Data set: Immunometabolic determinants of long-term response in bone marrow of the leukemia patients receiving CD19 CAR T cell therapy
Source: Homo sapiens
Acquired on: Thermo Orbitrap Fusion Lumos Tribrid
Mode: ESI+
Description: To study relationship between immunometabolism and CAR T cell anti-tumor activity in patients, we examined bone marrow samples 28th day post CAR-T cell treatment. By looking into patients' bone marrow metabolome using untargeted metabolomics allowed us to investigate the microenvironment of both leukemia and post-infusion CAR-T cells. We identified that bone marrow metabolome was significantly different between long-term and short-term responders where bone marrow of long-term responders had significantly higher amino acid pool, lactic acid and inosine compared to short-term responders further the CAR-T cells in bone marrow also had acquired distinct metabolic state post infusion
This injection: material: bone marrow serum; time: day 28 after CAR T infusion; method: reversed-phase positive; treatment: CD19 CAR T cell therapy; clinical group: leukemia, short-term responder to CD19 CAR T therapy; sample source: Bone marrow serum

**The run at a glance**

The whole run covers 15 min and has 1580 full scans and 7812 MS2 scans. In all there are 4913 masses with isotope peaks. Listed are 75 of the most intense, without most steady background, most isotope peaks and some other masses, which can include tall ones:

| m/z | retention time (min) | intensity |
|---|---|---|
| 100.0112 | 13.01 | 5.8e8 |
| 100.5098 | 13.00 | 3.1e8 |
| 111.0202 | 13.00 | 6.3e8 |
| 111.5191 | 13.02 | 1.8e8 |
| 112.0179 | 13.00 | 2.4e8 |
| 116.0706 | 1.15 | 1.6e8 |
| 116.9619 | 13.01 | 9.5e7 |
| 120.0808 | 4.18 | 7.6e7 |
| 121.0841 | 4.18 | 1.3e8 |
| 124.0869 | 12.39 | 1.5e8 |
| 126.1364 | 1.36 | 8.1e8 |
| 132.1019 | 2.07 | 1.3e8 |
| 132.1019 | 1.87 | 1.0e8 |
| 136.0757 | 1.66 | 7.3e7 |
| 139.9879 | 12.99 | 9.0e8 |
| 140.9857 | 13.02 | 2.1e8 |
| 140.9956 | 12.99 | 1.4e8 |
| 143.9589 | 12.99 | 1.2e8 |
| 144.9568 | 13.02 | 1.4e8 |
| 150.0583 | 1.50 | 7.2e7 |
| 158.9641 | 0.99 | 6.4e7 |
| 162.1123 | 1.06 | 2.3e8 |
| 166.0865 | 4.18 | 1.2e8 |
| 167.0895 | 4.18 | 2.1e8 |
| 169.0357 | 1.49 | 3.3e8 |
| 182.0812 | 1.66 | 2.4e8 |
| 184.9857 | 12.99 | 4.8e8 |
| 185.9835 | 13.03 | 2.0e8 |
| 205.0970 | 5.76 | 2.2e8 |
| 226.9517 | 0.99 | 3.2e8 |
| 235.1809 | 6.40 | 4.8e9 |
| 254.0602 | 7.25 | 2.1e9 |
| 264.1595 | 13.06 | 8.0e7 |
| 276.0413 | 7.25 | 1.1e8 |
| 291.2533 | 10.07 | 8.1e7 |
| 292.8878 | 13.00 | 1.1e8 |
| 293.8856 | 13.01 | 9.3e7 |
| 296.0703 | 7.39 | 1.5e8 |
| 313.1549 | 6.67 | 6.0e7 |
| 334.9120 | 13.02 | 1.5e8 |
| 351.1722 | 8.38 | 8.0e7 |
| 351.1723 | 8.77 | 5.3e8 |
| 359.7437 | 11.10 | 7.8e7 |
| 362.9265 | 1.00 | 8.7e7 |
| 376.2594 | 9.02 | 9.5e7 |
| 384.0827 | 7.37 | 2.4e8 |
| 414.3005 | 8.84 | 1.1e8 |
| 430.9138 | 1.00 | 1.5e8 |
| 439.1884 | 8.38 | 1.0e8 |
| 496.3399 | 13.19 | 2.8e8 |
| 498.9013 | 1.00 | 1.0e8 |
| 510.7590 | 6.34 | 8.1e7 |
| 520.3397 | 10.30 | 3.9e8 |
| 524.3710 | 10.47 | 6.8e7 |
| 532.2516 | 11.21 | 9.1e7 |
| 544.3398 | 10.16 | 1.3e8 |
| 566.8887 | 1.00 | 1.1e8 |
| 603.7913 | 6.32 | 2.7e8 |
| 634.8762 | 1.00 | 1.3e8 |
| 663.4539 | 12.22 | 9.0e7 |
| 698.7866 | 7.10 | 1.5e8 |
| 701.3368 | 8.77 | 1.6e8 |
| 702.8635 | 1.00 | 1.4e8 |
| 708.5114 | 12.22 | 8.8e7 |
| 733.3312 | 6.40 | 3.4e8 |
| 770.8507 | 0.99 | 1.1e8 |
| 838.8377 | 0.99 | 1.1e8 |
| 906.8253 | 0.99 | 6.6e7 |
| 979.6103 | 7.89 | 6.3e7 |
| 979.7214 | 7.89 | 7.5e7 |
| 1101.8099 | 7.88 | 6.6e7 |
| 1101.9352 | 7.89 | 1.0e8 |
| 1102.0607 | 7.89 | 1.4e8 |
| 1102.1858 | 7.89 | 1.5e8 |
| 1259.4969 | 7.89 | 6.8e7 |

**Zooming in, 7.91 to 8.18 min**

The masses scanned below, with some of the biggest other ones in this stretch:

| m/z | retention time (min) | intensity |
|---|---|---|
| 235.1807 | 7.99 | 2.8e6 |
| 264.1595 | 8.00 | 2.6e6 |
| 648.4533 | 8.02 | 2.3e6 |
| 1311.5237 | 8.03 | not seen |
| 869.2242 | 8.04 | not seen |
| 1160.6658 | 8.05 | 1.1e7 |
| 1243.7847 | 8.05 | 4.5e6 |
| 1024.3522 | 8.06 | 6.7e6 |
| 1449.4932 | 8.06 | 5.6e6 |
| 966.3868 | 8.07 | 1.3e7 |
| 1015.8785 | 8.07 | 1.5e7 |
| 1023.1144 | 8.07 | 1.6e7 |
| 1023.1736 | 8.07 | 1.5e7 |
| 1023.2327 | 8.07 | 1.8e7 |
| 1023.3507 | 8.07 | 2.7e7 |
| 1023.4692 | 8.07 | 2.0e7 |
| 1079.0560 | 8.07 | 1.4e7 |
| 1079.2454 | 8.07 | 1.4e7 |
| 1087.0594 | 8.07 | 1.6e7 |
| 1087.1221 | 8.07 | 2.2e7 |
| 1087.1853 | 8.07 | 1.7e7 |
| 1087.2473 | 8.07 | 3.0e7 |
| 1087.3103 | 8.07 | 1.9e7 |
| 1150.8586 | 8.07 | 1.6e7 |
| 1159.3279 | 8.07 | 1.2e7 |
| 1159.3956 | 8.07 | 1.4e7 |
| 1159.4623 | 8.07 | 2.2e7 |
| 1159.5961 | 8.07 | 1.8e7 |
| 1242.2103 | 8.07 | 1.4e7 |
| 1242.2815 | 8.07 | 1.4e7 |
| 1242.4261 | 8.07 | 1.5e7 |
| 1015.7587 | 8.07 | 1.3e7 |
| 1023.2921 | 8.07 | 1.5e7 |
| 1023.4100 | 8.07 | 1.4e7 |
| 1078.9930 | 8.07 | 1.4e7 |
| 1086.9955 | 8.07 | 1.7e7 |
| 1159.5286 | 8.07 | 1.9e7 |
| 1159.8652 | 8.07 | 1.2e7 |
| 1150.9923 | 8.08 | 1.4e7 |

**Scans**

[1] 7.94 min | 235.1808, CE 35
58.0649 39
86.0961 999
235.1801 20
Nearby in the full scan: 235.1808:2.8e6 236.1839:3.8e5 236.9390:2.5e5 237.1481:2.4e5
Likely formula C14H22N2O ([M+H]+, ion C14H23N2O+).
Annotated peaks:
- 86.0961: C5H12N+
- 235.1801: C14H23N2O+ precursor

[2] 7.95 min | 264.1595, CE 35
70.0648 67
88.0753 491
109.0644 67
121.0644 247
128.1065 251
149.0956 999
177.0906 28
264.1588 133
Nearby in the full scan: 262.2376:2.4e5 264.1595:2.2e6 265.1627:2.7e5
The ion is C15H22NO3+.
Annotated peaks:
- 70.0648: C4H8N+
- 88.0753: C4H10NO+
- 109.0644: C7H9O+
- 121.0644: C8H9O+
- 128.1065: C7H14NO+
- 149.0956: C10H13O+
- 264.1588: C15H22NO3+ precursor

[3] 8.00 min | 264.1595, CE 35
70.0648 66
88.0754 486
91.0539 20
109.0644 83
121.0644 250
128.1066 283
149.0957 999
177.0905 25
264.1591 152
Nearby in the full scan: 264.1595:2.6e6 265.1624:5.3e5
The ion is C15H22NO3+. Likely class: Organooxygen compounds.
Annotated peaks:
- 70.0648: C4H8N+
- 88.0754: C4H10NO+
- 109.0644: C7H9O+
- 121.0644: C8H9O+
- 128.1066: C7H14NO+
- 149.0957: C10H13O+
- 264.1591: C15H22NO3+ precursor

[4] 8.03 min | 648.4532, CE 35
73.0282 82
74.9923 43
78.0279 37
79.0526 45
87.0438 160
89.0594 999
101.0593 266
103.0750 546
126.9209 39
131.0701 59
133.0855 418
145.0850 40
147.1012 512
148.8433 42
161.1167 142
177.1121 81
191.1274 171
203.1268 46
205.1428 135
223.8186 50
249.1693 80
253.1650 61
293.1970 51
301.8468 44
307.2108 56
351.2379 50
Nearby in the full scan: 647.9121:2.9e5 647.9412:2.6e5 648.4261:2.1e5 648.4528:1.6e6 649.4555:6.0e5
Likely formula C30H62O13 ([M+NH4]+, ion C30H66NO13+). Likely class: Organooxygen compounds.
Annotated peaks:
- 73.0282: C3H5O2+
- 87.0438: C4H7O2+
- 89.0594: C4H9O2+
- 101.0593: C5H9O2+
- 103.0750: C5H11O2+
- 131.0701: C6H11O3+
- 133.0855: C6H13O3+
- 147.1012: C7H15O3+
- 161.1167: C8H17O3+
- 177.1121: C8H17O4+
- 191.1274: C9H19O4+
- 203.1268: C10H19O4+
- 205.1428: C10H21O4+
- 249.1693: C12H25O5+
- 307.2108: C15H31O6+

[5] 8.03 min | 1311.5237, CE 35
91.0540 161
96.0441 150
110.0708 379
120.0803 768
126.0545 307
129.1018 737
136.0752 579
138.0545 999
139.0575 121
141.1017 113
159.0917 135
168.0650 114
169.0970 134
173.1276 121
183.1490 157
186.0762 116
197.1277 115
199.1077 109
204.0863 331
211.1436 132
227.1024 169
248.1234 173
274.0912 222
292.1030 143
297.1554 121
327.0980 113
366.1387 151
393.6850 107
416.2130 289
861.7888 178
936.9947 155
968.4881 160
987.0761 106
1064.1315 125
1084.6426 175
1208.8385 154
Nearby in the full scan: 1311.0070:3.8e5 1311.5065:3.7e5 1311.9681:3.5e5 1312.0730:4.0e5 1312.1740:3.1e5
By mass alone: 173.1276 C8H17N2O2+, 169.0970 C8H13N2O2+, 168.0650 C8H10NO3+, 141.1017 C7H13N2O+, 138.0545 C7H8NO2+, 136.0752 C8H10NO+, 129.1018 C6H13N2O+, 126.0545 C6H8NO2+, 120.0803 C8H10N+, 110.0708 C5H8N3+, 96.0441 C5H6NO+, 91.0540 C7H7+. Possible markers: 136.0752 (tyrosine immonium), 120.0803 (phenylalanine immonium), 110.0708 (histidine immonium). Formula: undetermined. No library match.

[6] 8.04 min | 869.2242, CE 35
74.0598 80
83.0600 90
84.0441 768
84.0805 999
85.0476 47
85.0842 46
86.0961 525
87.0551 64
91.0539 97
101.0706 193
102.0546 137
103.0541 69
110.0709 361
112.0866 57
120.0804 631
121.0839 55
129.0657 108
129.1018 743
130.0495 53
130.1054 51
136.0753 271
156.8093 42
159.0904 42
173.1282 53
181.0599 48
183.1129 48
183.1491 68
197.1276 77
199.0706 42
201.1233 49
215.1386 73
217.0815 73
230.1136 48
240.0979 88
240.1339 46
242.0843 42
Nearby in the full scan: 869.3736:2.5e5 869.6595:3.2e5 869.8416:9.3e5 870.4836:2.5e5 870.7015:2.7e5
By mass alone: 173.1282 C8H17N2O2+, 136.0753 C8H10NO+, 130.0495 C5H8NO3+, 129.1018 C6H13N2O+, 129.0657 C5H9N2O2+, 120.0804 C8H10N+, 112.0866 C5H10N3+, 110.0709 C5H8N3+, 103.0541 C8H7+, 102.0546 C4H8NO2+, 101.0706 C4H9N2O+, 91.0539 C7H7+, 87.0551 C3H7N2O+, 86.0961 C5H12N+, 84.0805 C5H10N+, 84.0441 C4H6NO+, 83.0600 C4H7N2+, 74.0598 C3H8NO+. Possible markers: 136.0753 (tyrosine immonium), 120.0804 (phenylalanine immonium), 110.0709 (histidine immonium). Formula: undetermined. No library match.

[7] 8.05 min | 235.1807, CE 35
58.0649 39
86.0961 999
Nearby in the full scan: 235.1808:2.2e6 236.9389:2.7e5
Likely formula C14H22N2O ([M+H]+, ion C14H23N2O+).
Annotated peaks:
- 86.0961: C5H12N+

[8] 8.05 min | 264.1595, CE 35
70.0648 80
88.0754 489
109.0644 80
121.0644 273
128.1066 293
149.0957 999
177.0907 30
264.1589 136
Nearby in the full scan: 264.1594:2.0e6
The ion is C15H22NO3+. Likely class: Organooxygen compounds.
Annotated peaks:
- 70.0648: C4H8N+
- 88.0754: C4H10NO+
- 109.0644: C7H9O+
- 121.0644: C8H9O+
- 128.1066: C7H14NO+
- 149.0957: C10H13O+
- 264.1589: C15H22NO3+ precursor

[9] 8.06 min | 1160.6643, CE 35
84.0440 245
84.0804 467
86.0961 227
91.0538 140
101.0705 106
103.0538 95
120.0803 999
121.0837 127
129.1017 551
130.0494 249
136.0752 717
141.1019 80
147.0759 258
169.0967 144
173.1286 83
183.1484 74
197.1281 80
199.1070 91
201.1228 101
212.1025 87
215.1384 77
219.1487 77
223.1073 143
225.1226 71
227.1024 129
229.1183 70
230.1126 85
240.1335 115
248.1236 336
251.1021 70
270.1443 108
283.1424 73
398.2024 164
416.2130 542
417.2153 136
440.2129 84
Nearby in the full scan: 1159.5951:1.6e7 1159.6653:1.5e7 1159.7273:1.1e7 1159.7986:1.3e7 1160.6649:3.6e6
By mass alone: 169.0967 C8H13N2O2+, 147.0759 C5H11N2O3+, 141.1019 C7H13N2O+, 136.0752 C8H10NO+, 130.0494 C5H8NO3+, 129.1017 C6H13N2O+, 120.0803 C8H10N+, 103.0538 C8H7+, 101.0705 C4H9N2O+, 91.0538 C7H7+, 86.0961 C5H12N+, 84.0804 C5H10N+, 84.0440 C4H6NO+. Possible markers: 136.0752 (tyrosine immonium), 120.0803 (phenylalanine immonium), 86.0961 (leucine or isoleucine immonium). Formula: undetermined. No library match. The spectrum may be mixed.

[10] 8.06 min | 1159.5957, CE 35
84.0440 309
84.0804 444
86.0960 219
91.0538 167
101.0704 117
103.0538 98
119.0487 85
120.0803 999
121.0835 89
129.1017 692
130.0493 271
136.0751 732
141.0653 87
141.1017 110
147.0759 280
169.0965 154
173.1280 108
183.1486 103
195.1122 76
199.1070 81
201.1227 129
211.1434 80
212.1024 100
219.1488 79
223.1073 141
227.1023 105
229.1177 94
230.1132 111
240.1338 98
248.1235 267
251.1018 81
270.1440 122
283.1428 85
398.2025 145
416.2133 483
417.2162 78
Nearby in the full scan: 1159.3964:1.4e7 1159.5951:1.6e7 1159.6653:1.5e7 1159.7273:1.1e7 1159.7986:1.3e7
By mass alone: 173.1280 C8H17N2O2+, 169.0965 C8H13N2O2+, 147.0759 C5H11N2O3+, 141.1017 C7H13N2O+, 141.0653 C6H9N2O2+, 136.0751 C8H10NO+, 130.0493 C5H8NO3+, 129.1017 C6H13N2O+, 120.0803 C8H10N+, 103.0538 C8H7+, 101.0704 C4H9N2O+, 91.0538 C7H7+, 86.0960 C5H12N+, 84.0804 C5H10N+, 84.0440 C4H6NO+. Possible markers: 136.0751 (tyrosine immonium), 120.0803 (phenylalanine immonium), 91.0538 (benzyl or tropylium). Formula: undetermined. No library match. The spectrum may be mixed.

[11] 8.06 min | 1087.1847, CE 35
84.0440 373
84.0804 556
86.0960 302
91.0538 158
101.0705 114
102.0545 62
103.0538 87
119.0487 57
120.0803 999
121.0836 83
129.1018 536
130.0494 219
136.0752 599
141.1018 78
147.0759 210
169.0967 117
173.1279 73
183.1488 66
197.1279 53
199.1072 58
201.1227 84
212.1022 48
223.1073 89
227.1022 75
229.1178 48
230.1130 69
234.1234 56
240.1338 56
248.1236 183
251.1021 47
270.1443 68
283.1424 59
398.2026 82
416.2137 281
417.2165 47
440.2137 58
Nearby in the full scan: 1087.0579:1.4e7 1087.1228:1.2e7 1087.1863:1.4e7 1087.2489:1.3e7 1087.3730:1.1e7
By mass alone: 173.1279 C8H17N2O2+, 169.0967 C8H13N2O2+, 147.0759 C5H11N2O3+, 141.1018 C7H13N2O+, 136.0752 C8H10NO+, 130.0494 C5H8NO3+, 129.1018 C6H13N2O+, 120.0803 C8H10N+, 103.0538 C8H7+, 102.0545 C4H8NO2+, 101.0705 C4H9N2O+, 91.0538 C7H7+, 86.0960 C5H12N+, 84.0804 C5H10N+, 84.0440 C4H6NO+. Possible markers: 136.0752 (tyrosine immonium), 120.0803 (phenylalanine immonium), 91.0538 (benzyl or tropylium). Formula: undetermined. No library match. The spectrum may be mixed.

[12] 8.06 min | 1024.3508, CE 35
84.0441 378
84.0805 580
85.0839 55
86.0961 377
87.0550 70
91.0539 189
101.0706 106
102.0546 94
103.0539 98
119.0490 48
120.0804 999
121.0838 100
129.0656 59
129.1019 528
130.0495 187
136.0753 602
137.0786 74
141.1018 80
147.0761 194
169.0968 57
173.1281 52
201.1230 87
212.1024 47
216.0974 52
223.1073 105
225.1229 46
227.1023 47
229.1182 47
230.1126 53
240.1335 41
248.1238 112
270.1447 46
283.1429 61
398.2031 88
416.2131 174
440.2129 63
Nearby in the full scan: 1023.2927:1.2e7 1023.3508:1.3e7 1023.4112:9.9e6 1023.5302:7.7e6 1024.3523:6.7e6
By mass alone: 173.1281 C8H17N2O2+, 169.0968 C8H13N2O2+, 147.0761 C5H11N2O3+, 141.1018 C7H13N2O+, 136.0753 C8H10NO+, 130.0495 C5H8NO3+, 129.1019 C6H13N2O+, 129.0656 C5H9N2O2+, 120.0804 C8H10N+, 103.0539 C8H7+, 102.0546 C4H8NO2+, 101.0706 C4H9N2O+, 91.0539 C7H7+, 87.0550 C3H7N2O+, 86.0961 C5H12N+, 84.0805 C5H10N+, 84.0441 C4H6NO+. Possible markers: 136.0753 (tyrosine immonium), 120.0804 (phenylalanine immonium), 91.0539 (benzyl or tropylium). Formula: undetermined. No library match. The spectrum may be mixed.

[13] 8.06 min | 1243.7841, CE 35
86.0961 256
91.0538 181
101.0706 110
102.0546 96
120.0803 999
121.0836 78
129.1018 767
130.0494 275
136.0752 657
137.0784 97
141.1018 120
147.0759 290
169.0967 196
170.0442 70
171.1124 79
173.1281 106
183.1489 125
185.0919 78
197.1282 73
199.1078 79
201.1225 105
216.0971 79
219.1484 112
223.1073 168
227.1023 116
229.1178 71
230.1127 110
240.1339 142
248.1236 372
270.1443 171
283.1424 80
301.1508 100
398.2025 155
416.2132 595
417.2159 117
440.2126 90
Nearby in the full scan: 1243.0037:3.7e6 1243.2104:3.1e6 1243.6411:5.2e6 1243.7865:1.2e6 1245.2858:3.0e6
By mass alone: 173.1281 C8H17N2O2+, 171.1124 C8H15N2O2+, 170.0442 C7H8NO4+, 169.0967 C8H13N2O2+, 147.0759 C5H11N2O3+, 141.1018 C7H13N2O+, 136.0752 C8H10NO+, 130.0494 C5H8NO3+, 129.1018 C6H13N2O+, 120.0803 C8H10N+, 102.0546 C4H8NO2+, 101.0706 C4H9N2O+, 91.0538 C7H7+, 86.0961 C5H12N+. Possible markers: 136.0752 (tyrosine immonium), 120.0803 (phenylalanine immonium), 91.0538 (benzyl or tropylium). Formula: undetermined. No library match. The spectrum may be mixed.

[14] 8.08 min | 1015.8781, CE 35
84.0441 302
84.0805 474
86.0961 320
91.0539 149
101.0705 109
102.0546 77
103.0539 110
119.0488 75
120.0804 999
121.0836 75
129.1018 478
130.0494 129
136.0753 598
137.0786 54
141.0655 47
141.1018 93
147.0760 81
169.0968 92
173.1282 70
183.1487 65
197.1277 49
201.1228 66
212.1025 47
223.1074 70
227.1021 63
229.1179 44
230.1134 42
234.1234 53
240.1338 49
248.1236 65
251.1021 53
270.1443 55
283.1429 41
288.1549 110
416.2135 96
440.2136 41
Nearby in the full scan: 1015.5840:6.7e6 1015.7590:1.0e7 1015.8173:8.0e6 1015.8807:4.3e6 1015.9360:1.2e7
By mass alone: 173.1282 C8H17N2O2+, 169.0968 C8H13N2O2+, 147.0760 C5H11N2O3+, 141.1018 C7H13N2O+, 136.0753 C8H10NO+, 130.0494 C5H8NO3+, 129.1018 C6H13N2O+, 120.0804 C8H10N+, 103.0539 C8H7+, 102.0546 C4H8NO2+, 101.0705 C4H9N2O+, 91.0539 C7H7+, 86.0961 C5H12N+, 84.0805 C5H10N+, 84.0441 C4H6NO+. Possible markers: 136.0753 (tyrosine immonium), 120.0804 (phenylalanine immonium), 86.0961 (leucine or isoleucine immonium). Formula: undetermined. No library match. The spectrum may be mixed.

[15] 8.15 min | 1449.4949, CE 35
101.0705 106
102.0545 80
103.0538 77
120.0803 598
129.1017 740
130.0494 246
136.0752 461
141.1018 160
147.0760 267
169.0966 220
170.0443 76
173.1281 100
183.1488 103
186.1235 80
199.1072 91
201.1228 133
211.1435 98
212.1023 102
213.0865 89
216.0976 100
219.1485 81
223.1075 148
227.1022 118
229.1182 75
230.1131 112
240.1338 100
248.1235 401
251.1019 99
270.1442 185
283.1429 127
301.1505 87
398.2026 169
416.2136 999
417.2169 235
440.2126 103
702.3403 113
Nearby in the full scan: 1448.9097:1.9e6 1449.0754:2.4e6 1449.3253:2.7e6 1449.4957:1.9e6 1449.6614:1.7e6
By mass alone: 173.1281 C8H17N2O2+, 170.0443 C7H8NO4+, 169.0966 C8H13N2O2+, 147.0760 C5H11N2O3+, 141.1018 C7H13N2O+, 136.0752 C8H10NO+, 130.0494 C5H8NO3+, 129.1017 C6H13N2O+, 120.0803 C8H10N+, 103.0538 C8H7+, 102.0545 C4H8NO2+, 101.0705 C4H9N2O+. Possible markers: 136.0752 (tyrosine immonium), 120.0803 (phenylalanine immonium). Formula: undetermined. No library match. The spectrum may be mixed.

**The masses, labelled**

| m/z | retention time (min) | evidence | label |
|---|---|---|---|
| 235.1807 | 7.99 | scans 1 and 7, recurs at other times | probably C14H22N2O [M+H]+ (perhaps background, or a peak's tail) |
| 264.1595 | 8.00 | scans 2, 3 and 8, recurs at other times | C15H22NO3+ (perhaps background, or a peak's tail) |
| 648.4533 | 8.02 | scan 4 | probably C30H62O13 [M+NH4]+ |
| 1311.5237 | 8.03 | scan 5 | unknown |
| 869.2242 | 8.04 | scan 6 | unknown |
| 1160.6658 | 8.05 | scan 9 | unknown |
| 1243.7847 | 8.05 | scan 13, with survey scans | probably an isotope peak of 1242.7826 |
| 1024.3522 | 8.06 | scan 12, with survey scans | probably an isotope peak of 1023.3507 |
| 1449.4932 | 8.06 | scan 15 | unknown |
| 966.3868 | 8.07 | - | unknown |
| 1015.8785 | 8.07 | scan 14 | unknown |
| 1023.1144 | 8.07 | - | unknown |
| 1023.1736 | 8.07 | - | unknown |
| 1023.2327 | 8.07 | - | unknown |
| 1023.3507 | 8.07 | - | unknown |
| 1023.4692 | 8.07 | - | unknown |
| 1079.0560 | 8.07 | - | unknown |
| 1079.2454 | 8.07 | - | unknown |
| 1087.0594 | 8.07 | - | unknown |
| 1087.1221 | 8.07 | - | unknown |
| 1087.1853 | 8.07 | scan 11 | unknown |
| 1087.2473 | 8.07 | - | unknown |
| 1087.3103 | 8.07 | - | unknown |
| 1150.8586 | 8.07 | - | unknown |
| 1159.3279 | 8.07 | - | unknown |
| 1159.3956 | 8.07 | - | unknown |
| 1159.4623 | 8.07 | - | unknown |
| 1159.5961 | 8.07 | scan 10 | unknown |
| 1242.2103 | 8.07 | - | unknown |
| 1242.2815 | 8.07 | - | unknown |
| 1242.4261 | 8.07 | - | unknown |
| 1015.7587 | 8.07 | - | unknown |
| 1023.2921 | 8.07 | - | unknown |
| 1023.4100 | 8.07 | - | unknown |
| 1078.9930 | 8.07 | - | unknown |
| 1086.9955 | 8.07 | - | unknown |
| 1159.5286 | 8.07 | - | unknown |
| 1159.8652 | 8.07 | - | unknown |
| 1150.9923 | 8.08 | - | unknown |